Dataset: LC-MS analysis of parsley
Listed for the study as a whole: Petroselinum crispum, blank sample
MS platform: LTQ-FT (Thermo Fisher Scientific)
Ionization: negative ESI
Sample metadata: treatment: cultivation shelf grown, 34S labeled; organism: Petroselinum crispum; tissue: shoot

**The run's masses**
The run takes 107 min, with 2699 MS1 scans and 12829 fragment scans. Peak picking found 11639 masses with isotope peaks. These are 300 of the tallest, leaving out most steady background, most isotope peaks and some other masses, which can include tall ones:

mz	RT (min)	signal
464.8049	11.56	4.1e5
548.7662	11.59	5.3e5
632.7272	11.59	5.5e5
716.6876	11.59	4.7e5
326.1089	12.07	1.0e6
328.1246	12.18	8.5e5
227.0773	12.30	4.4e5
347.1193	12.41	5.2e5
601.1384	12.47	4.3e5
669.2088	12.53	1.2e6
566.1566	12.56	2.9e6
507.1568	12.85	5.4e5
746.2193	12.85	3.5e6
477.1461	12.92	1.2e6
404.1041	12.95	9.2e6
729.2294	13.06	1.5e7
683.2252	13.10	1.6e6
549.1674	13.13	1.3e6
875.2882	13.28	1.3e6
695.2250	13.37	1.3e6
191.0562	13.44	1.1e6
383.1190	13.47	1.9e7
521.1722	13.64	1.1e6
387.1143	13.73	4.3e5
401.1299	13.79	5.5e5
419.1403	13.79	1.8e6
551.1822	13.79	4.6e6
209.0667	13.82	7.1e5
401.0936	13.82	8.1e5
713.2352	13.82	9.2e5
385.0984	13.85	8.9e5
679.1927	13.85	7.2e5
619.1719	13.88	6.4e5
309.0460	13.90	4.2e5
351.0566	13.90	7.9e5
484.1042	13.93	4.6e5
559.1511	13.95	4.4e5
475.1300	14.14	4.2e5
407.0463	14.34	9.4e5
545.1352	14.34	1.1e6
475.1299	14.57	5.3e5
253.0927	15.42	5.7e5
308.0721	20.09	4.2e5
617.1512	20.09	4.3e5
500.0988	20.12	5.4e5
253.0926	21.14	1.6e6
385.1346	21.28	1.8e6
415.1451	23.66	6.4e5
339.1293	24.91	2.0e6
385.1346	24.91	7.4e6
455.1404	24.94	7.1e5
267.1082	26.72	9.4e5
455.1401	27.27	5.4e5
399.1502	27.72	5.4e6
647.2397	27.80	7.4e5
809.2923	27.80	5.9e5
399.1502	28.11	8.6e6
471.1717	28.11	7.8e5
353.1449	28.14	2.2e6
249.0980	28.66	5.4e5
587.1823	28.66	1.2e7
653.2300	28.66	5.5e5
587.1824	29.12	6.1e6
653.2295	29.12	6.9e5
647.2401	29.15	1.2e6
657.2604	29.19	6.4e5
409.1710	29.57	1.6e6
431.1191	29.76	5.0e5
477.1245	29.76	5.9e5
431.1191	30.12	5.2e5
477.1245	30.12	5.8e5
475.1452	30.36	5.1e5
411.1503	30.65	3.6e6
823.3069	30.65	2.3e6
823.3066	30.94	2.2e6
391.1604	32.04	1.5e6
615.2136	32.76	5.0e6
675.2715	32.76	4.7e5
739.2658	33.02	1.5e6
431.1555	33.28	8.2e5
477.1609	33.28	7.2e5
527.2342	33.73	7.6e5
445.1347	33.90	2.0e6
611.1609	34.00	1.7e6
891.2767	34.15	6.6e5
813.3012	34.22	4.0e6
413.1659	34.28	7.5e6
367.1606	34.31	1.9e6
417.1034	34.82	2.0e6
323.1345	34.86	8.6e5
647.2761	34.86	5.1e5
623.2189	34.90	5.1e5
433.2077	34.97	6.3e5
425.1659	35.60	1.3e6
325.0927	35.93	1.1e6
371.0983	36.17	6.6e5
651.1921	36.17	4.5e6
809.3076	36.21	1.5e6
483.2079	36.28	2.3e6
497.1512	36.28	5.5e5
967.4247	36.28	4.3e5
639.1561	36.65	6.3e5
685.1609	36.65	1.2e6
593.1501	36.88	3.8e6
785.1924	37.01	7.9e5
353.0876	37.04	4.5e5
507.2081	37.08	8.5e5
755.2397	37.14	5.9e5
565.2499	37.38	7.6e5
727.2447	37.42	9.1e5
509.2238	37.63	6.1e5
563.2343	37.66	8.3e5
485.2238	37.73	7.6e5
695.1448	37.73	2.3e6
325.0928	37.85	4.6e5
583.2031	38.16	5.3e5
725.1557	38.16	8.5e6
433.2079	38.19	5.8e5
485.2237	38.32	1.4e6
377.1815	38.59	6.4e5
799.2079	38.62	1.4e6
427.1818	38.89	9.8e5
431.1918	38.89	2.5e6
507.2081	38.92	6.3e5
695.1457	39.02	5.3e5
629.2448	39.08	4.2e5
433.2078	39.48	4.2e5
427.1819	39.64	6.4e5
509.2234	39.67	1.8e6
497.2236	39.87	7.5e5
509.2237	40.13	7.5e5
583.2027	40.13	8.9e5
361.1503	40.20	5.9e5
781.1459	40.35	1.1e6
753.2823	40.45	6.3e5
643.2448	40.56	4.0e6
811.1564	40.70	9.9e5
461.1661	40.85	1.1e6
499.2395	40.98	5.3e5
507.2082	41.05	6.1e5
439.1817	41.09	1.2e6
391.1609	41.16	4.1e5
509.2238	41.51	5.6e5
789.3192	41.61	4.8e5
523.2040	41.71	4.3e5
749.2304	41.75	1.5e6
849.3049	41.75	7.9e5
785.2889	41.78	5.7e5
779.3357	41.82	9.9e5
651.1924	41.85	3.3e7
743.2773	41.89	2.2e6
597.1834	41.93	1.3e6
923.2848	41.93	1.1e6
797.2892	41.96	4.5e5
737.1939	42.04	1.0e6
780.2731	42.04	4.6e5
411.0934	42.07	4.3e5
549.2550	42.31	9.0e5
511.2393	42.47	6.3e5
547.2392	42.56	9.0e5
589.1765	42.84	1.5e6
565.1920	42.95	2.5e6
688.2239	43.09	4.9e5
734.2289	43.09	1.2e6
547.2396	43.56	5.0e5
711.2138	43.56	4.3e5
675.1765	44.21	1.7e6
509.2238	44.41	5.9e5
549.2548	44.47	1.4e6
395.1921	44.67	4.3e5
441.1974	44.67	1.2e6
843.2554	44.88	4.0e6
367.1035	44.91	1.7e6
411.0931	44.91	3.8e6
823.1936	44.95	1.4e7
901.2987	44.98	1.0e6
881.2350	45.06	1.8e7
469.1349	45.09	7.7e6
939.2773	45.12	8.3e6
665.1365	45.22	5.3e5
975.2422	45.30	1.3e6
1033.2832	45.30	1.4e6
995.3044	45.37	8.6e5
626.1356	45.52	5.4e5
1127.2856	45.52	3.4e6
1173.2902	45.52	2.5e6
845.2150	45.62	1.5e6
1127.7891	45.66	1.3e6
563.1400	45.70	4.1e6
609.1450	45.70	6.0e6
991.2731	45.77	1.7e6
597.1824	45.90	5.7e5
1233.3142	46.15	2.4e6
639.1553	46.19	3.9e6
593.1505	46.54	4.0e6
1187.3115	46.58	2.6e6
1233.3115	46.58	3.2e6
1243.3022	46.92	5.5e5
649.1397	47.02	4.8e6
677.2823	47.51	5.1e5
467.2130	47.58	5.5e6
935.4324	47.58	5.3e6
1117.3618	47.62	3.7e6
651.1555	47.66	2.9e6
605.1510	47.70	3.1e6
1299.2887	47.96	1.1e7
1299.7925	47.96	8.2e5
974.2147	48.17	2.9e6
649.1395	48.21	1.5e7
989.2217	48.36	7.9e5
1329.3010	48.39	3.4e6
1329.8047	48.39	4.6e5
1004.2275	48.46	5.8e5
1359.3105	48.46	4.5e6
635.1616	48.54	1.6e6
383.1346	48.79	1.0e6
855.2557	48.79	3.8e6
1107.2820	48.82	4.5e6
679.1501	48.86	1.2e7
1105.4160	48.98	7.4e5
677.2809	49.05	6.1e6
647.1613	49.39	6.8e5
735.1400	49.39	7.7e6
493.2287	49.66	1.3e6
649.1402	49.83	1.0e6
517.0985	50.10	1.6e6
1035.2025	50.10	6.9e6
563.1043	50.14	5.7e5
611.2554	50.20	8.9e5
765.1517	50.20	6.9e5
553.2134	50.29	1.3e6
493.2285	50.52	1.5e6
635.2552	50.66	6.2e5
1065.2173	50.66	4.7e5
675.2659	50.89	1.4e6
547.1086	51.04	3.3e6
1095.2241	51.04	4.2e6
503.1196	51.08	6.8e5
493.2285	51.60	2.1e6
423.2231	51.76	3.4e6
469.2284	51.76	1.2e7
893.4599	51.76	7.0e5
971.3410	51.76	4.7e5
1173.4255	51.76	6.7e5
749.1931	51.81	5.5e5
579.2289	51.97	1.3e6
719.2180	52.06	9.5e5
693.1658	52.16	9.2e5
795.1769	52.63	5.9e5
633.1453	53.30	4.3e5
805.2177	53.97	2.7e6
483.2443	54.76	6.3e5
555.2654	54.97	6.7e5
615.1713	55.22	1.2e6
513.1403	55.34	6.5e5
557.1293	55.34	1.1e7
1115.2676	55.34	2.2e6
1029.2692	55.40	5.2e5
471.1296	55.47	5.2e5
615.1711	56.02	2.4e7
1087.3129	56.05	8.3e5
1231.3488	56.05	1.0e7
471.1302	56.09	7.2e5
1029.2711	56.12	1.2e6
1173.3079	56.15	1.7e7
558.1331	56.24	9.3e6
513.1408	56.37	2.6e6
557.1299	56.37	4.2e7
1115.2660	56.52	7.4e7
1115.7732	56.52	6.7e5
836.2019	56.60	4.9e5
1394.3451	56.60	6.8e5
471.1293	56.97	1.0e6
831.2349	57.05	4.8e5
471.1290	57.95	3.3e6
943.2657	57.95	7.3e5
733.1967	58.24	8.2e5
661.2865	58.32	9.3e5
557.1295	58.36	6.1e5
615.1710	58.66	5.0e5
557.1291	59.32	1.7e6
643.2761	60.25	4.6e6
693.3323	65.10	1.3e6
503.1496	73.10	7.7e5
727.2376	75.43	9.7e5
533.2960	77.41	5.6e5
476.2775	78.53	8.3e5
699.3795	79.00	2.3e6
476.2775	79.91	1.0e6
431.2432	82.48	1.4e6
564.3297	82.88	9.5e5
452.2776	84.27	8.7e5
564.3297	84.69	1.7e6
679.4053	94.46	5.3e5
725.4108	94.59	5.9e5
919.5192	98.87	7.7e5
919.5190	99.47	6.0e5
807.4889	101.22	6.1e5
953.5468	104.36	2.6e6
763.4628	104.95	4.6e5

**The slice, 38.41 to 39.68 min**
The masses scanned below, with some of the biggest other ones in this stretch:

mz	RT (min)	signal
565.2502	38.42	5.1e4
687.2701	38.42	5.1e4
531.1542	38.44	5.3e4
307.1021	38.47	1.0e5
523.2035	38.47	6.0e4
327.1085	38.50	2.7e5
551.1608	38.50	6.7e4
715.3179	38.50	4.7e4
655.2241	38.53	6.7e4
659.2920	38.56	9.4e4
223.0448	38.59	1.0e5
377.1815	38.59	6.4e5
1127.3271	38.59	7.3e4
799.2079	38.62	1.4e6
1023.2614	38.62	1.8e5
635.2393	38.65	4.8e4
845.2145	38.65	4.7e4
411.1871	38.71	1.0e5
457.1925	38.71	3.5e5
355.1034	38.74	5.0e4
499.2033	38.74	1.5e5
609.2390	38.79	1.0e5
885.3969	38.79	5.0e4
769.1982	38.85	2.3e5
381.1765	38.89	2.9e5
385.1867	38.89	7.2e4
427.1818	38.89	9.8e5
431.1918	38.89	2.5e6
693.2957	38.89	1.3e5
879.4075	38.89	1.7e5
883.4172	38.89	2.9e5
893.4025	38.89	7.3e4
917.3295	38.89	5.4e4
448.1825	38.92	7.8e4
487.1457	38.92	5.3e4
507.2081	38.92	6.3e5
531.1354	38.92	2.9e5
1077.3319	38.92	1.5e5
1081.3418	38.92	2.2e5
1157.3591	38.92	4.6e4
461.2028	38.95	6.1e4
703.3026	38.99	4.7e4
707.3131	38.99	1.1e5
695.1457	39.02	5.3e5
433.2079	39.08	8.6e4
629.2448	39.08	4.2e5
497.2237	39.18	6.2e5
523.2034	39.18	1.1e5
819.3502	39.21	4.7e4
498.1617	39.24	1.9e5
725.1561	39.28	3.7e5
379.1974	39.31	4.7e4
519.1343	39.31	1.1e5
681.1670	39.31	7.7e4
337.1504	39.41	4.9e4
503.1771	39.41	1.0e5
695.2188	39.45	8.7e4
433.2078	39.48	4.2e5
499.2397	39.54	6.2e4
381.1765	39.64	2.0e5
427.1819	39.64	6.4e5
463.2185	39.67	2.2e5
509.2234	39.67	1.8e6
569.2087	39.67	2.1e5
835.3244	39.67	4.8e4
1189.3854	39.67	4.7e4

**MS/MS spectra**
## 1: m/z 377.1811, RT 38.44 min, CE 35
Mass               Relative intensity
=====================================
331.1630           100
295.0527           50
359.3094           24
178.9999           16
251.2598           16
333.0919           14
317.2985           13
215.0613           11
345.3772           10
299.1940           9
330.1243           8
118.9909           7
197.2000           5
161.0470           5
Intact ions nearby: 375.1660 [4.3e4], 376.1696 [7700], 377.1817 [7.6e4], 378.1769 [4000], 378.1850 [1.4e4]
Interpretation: Ion formula probably C17H29O9-. This scan alone may not settle the call. Much of the strong signal is not assigned to this ion.

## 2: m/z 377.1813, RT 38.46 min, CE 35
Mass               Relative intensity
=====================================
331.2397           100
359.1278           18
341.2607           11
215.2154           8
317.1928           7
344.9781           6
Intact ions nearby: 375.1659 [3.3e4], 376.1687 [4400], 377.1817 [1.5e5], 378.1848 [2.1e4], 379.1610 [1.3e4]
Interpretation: Ion formula probably C17H29O9-. This scan alone may not settle the call. Much of the strong signal is not assigned to this ion.

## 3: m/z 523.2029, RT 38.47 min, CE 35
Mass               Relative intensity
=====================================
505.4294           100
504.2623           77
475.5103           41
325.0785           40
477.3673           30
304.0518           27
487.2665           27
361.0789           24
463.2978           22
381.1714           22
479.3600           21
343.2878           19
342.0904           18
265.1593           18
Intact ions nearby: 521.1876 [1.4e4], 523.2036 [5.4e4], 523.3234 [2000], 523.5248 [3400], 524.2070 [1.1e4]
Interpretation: Ion formula probably C22H35O14-. Much of the strong signal is not assigned to this ion.

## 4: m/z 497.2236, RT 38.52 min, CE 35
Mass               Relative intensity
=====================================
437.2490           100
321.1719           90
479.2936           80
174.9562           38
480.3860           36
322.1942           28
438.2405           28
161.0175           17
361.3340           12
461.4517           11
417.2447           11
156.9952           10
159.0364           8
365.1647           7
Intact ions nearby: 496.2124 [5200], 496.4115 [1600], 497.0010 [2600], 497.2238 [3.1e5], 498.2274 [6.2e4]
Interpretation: Ion formula probably C21H37O13-. This scan alone may not settle the call. Much of the strong signal is not assigned to this ion.

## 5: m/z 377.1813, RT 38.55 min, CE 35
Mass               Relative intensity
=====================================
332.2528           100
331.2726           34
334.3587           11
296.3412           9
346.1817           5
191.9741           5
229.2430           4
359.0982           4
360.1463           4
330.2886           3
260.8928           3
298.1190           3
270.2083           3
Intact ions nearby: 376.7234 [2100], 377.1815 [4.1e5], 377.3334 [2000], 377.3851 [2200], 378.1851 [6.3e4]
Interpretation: Ion formula probably C17H29O9-. This scan alone may not settle the call. Much of the strong signal is not assigned to this ion.

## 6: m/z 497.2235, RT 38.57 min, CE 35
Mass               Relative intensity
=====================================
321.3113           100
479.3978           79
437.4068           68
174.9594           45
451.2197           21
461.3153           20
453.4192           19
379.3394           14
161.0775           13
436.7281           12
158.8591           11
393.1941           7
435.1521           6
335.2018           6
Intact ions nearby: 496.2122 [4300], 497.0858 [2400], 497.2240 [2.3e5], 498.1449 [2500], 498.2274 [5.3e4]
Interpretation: Ion formula probably C21H37O13-. Much of the strong signal is not assigned to this ion.

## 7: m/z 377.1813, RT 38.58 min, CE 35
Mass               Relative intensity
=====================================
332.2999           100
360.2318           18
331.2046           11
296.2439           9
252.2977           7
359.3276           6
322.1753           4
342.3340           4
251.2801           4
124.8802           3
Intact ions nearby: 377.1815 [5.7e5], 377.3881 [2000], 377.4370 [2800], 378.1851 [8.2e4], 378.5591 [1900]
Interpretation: Ion formula probably C17H29O9-. This scan alone may not settle the call. Much of the strong signal is not assigned to this ion.

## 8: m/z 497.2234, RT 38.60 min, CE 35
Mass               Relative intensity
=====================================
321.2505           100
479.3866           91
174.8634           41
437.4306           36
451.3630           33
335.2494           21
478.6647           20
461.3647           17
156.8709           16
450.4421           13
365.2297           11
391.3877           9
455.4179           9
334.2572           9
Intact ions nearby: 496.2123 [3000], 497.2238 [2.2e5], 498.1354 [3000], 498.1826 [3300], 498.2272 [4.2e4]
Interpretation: Ion formula probably C21H37O13-. This scan alone may not settle the call. Much of the strong signal is not assigned to this ion.

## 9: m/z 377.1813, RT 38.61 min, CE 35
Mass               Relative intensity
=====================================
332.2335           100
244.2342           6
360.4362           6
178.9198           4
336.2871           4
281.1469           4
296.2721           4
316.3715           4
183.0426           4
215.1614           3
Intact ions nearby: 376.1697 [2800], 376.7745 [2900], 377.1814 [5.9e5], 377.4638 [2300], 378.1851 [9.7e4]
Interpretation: Ion formula probably C17H29O9-. This scan alone may not settle the call. Much of the strong signal is not assigned to this ion.

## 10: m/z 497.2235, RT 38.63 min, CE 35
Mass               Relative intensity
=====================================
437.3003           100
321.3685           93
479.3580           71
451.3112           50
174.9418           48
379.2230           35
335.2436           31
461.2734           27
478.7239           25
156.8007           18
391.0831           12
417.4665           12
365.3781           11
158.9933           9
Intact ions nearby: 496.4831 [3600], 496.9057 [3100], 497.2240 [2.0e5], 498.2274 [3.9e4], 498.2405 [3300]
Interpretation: Ion formula probably C21H37O13-. This scan alone may not settle the call. Much of the strong signal is not assigned to this ion.

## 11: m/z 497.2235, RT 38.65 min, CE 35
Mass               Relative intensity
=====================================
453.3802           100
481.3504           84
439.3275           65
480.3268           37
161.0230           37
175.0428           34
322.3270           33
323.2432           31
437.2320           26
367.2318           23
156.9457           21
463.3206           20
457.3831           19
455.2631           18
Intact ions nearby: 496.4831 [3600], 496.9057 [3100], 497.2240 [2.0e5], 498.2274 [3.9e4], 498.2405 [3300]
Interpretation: Ion formula probably C21H37O13-. This scan alone may not settle the call. Much of the strong signal is not assigned to this ion.

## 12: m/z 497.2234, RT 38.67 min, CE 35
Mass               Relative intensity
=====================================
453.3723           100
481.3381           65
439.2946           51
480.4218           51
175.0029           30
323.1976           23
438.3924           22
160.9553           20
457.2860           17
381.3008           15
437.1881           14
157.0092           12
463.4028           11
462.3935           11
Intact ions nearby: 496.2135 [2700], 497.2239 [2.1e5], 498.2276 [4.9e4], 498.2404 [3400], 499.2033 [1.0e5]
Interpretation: Ion formula probably C21H37O13-. This scan alone may not settle the call. Much of the strong signal is not assigned to this ion.

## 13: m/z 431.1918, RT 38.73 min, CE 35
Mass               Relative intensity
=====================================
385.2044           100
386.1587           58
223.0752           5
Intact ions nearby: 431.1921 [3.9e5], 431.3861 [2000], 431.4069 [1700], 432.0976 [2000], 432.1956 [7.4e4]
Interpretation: Tentative formulas, best first: C22H28FN4O2S-, score 0.25. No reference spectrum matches.

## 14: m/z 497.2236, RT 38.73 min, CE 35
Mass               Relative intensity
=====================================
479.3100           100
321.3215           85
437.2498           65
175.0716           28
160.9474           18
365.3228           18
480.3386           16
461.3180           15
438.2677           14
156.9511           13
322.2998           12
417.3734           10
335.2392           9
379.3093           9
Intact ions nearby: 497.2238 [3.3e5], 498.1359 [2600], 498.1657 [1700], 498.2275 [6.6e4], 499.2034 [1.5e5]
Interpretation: Ion formula probably C21H37O13-. This scan alone may not settle the call. Much of the strong signal is not assigned to this ion.

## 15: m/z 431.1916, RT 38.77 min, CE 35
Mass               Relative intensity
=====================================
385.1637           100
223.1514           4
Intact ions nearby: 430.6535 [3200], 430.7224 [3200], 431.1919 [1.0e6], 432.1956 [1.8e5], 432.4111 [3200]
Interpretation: Tentative formulas, best first: C22H28FN4O2S-, score 0.20. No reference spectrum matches.

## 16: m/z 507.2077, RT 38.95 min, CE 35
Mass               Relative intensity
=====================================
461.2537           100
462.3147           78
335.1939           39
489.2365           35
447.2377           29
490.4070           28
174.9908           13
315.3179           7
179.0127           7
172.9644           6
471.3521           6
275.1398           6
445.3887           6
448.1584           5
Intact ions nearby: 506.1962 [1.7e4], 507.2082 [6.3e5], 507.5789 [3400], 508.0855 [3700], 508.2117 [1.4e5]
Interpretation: Ion formula probably C22H35O13-. This scan alone may not settle the call. Much of the strong signal is not assigned to this ion.

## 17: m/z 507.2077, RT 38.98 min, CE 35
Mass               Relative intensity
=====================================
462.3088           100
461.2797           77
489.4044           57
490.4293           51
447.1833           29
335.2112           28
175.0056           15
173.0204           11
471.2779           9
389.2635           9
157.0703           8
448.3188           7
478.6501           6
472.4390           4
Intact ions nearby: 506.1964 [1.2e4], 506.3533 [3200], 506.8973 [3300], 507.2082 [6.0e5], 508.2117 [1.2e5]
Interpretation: Ion formula probably C22H35O13-. This scan alone may not settle the call. Much of the strong signal is not assigned to this ion.

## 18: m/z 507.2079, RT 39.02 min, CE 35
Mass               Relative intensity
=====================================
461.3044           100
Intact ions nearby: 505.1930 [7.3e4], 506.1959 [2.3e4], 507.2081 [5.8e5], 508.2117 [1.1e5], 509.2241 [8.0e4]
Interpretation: Ion formula probably C22H35O13-. This scan alone may not settle the call. Much of the strong signal is not assigned to this ion.

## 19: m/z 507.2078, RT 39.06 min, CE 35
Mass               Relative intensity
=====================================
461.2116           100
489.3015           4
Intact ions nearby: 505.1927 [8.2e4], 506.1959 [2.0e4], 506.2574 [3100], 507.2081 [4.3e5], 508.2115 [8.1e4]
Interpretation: Ion formula probably C22H35O13-. This scan alone may not settle the call. Much of the strong signal is not assigned to this ion.

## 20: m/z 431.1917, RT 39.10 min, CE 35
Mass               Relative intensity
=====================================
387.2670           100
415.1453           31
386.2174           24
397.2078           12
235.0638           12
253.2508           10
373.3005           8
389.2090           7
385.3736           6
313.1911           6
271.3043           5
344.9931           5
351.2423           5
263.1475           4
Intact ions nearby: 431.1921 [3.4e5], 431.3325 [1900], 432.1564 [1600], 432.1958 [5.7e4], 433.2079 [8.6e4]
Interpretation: Ion formula probably C20H31O10-. This scan alone may not settle the call. Much of the strong signal is not assigned to this ion.

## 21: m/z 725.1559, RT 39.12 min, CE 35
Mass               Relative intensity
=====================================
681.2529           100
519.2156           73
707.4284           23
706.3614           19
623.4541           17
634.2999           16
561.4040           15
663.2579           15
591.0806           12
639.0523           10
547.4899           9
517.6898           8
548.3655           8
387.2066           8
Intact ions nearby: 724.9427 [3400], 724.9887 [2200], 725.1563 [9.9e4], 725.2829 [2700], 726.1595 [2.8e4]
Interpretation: Ion formula C31H33O20-; adduct and structure open. This scan alone may not settle the call. Much of the strong signal is not assigned to this ion.

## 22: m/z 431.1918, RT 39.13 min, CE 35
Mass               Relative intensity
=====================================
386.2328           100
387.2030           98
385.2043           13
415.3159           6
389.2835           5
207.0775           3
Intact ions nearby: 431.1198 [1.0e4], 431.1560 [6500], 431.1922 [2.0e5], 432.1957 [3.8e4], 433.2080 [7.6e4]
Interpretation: Ion formula probably C20H31O10-. This scan alone may not settle the call. Much of the strong signal is not assigned to this ion.

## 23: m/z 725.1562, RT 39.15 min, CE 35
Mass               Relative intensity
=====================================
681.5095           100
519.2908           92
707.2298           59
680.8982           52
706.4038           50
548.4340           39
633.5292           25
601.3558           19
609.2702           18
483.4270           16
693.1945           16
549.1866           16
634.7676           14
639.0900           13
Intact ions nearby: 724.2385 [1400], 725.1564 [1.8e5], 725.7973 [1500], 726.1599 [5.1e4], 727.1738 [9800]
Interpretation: Ion formula C31H33O20-; adduct and structure open. This scan alone may not settle the call. Much of the strong signal is not assigned to this ion.

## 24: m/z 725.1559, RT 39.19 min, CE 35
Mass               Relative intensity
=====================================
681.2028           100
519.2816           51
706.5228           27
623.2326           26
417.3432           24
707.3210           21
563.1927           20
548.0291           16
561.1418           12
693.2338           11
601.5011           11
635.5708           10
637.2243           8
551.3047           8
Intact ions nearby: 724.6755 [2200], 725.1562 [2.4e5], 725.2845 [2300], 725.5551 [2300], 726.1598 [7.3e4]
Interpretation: Ion formula C31H33O20-; adduct and structure open. This scan alone may not settle the call. Much of the strong signal is not assigned to this ion.

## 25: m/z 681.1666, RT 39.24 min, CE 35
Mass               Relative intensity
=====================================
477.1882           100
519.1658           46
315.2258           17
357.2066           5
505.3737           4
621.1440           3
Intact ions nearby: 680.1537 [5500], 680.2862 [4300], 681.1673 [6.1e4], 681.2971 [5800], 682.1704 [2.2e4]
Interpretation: Ion formula C30H33O18-; adduct and structure open. This scan alone may not settle the call.

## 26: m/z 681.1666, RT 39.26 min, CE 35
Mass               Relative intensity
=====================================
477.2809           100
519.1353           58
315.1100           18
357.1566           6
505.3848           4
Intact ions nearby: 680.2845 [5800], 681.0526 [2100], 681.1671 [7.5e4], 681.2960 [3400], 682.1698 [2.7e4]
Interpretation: Ion formula probably C30H33O18-. Much of the strong signal is not assigned to this ion.

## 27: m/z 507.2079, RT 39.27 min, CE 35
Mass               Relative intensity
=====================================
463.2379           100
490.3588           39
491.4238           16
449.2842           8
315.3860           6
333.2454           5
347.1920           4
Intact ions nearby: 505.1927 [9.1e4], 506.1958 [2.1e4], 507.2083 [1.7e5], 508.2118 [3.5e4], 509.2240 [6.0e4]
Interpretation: Ion formula probably C22H35O13-. This scan alone may not settle the call. Much of the strong signal is not assigned to this ion.

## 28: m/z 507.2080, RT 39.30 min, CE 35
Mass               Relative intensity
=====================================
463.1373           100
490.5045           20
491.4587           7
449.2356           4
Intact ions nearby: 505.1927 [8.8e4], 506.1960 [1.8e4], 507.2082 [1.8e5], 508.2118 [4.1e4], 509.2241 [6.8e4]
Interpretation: Ion formula probably C22H35O13-. This scan alone may not settle the call. Much of the strong signal is not assigned to this ion.

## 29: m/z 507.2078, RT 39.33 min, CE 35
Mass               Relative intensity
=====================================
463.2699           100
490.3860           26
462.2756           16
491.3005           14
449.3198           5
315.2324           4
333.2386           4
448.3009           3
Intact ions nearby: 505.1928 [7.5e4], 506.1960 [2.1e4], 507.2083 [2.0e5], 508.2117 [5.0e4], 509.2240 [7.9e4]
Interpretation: Ion formula probably C22H35O13-. This scan alone may not settle the call. Much of the strong signal is not assigned to this ion.

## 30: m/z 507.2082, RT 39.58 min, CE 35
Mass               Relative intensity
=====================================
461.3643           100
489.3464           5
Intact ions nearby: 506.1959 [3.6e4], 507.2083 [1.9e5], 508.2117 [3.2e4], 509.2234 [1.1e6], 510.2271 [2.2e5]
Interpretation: Ion formula C22H35O13-; adduct and structure open. This scan alone may not settle the call. Much of the strong signal is not assigned to this ion.

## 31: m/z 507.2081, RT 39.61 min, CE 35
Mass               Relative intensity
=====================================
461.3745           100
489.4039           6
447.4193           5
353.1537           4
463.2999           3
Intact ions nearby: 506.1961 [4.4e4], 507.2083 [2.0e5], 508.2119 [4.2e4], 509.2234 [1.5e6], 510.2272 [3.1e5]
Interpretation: Ion formula C22H35O13-; adduct and structure open. This scan alone may not settle the call. Much of the strong signal is not assigned to this ion.

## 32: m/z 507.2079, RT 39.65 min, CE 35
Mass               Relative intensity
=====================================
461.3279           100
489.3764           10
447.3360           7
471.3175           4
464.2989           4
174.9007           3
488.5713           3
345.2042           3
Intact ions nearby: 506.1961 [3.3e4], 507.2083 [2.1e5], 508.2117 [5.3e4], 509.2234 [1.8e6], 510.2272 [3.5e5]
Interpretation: Ion formula C22H35O13-; adduct and structure open. This scan alone may not settle the call. Much of the strong signal is not assigned to this ion.

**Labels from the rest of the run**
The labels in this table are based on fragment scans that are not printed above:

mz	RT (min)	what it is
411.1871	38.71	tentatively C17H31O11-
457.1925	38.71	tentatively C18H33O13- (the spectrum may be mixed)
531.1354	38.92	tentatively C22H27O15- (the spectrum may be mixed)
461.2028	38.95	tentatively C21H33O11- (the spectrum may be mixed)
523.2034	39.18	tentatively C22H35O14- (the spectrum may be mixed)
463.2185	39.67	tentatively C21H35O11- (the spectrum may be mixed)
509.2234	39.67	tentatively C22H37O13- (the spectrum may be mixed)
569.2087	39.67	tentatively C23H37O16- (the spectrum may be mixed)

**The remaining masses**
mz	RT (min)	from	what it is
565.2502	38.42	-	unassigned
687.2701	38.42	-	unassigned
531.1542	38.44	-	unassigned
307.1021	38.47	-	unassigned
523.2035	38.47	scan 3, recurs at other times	tentatively C22H35O14- (the spectrum may be mixed) (perhaps background, or a peak's tail)
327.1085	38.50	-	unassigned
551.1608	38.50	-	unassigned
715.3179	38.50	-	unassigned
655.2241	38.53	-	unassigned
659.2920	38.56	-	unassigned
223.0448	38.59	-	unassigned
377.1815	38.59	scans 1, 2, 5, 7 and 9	tentatively C17H29O9- (the spectrum may be mixed)
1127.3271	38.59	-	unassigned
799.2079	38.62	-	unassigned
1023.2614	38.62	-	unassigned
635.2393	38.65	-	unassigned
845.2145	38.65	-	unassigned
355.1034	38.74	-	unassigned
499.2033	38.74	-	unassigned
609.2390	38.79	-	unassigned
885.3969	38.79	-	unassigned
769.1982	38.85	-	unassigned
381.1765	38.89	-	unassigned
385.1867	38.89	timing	probably [M-H]- of the molecule that gives 431.1918 (tentatively C19H30O8)
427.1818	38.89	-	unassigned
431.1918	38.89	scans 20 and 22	tentatively C20H31O10- (the spectrum may be mixed), which with 385.1867 and 448.1825 fits [M+HCOO]- of C19H30O8
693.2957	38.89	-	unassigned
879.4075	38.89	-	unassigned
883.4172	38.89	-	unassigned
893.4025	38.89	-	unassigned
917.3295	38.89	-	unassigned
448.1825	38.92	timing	probably [M+NO3]- of the molecule that gives 431.1918 (tentatively C19H30O8)
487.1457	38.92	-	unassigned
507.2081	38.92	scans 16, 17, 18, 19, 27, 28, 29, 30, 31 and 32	tentatively C22H35O13- (the spectrum may be mixed)
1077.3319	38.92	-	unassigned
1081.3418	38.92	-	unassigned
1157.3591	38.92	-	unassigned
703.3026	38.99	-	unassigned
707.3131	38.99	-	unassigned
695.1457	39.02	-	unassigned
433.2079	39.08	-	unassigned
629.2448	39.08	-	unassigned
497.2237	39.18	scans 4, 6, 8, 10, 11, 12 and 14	tentatively C21H37O13- (the spectrum may be mixed)
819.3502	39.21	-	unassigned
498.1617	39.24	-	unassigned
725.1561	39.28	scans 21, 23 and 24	probably C31H33O20- (the spectrum may be mixed)
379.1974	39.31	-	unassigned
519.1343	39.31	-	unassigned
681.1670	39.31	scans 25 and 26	probably C30H33O18-
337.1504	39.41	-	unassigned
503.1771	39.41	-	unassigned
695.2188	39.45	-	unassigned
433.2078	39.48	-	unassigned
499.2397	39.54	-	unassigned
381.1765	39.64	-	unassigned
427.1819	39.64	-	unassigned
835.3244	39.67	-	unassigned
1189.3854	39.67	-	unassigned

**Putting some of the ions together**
- At 38.89 min, 3 masses probably come from one molecule, C19H30O8: 431.1918 [M+HCOO]-, 385.1867 [M-H]- and 448.1825 [M+NO3]-.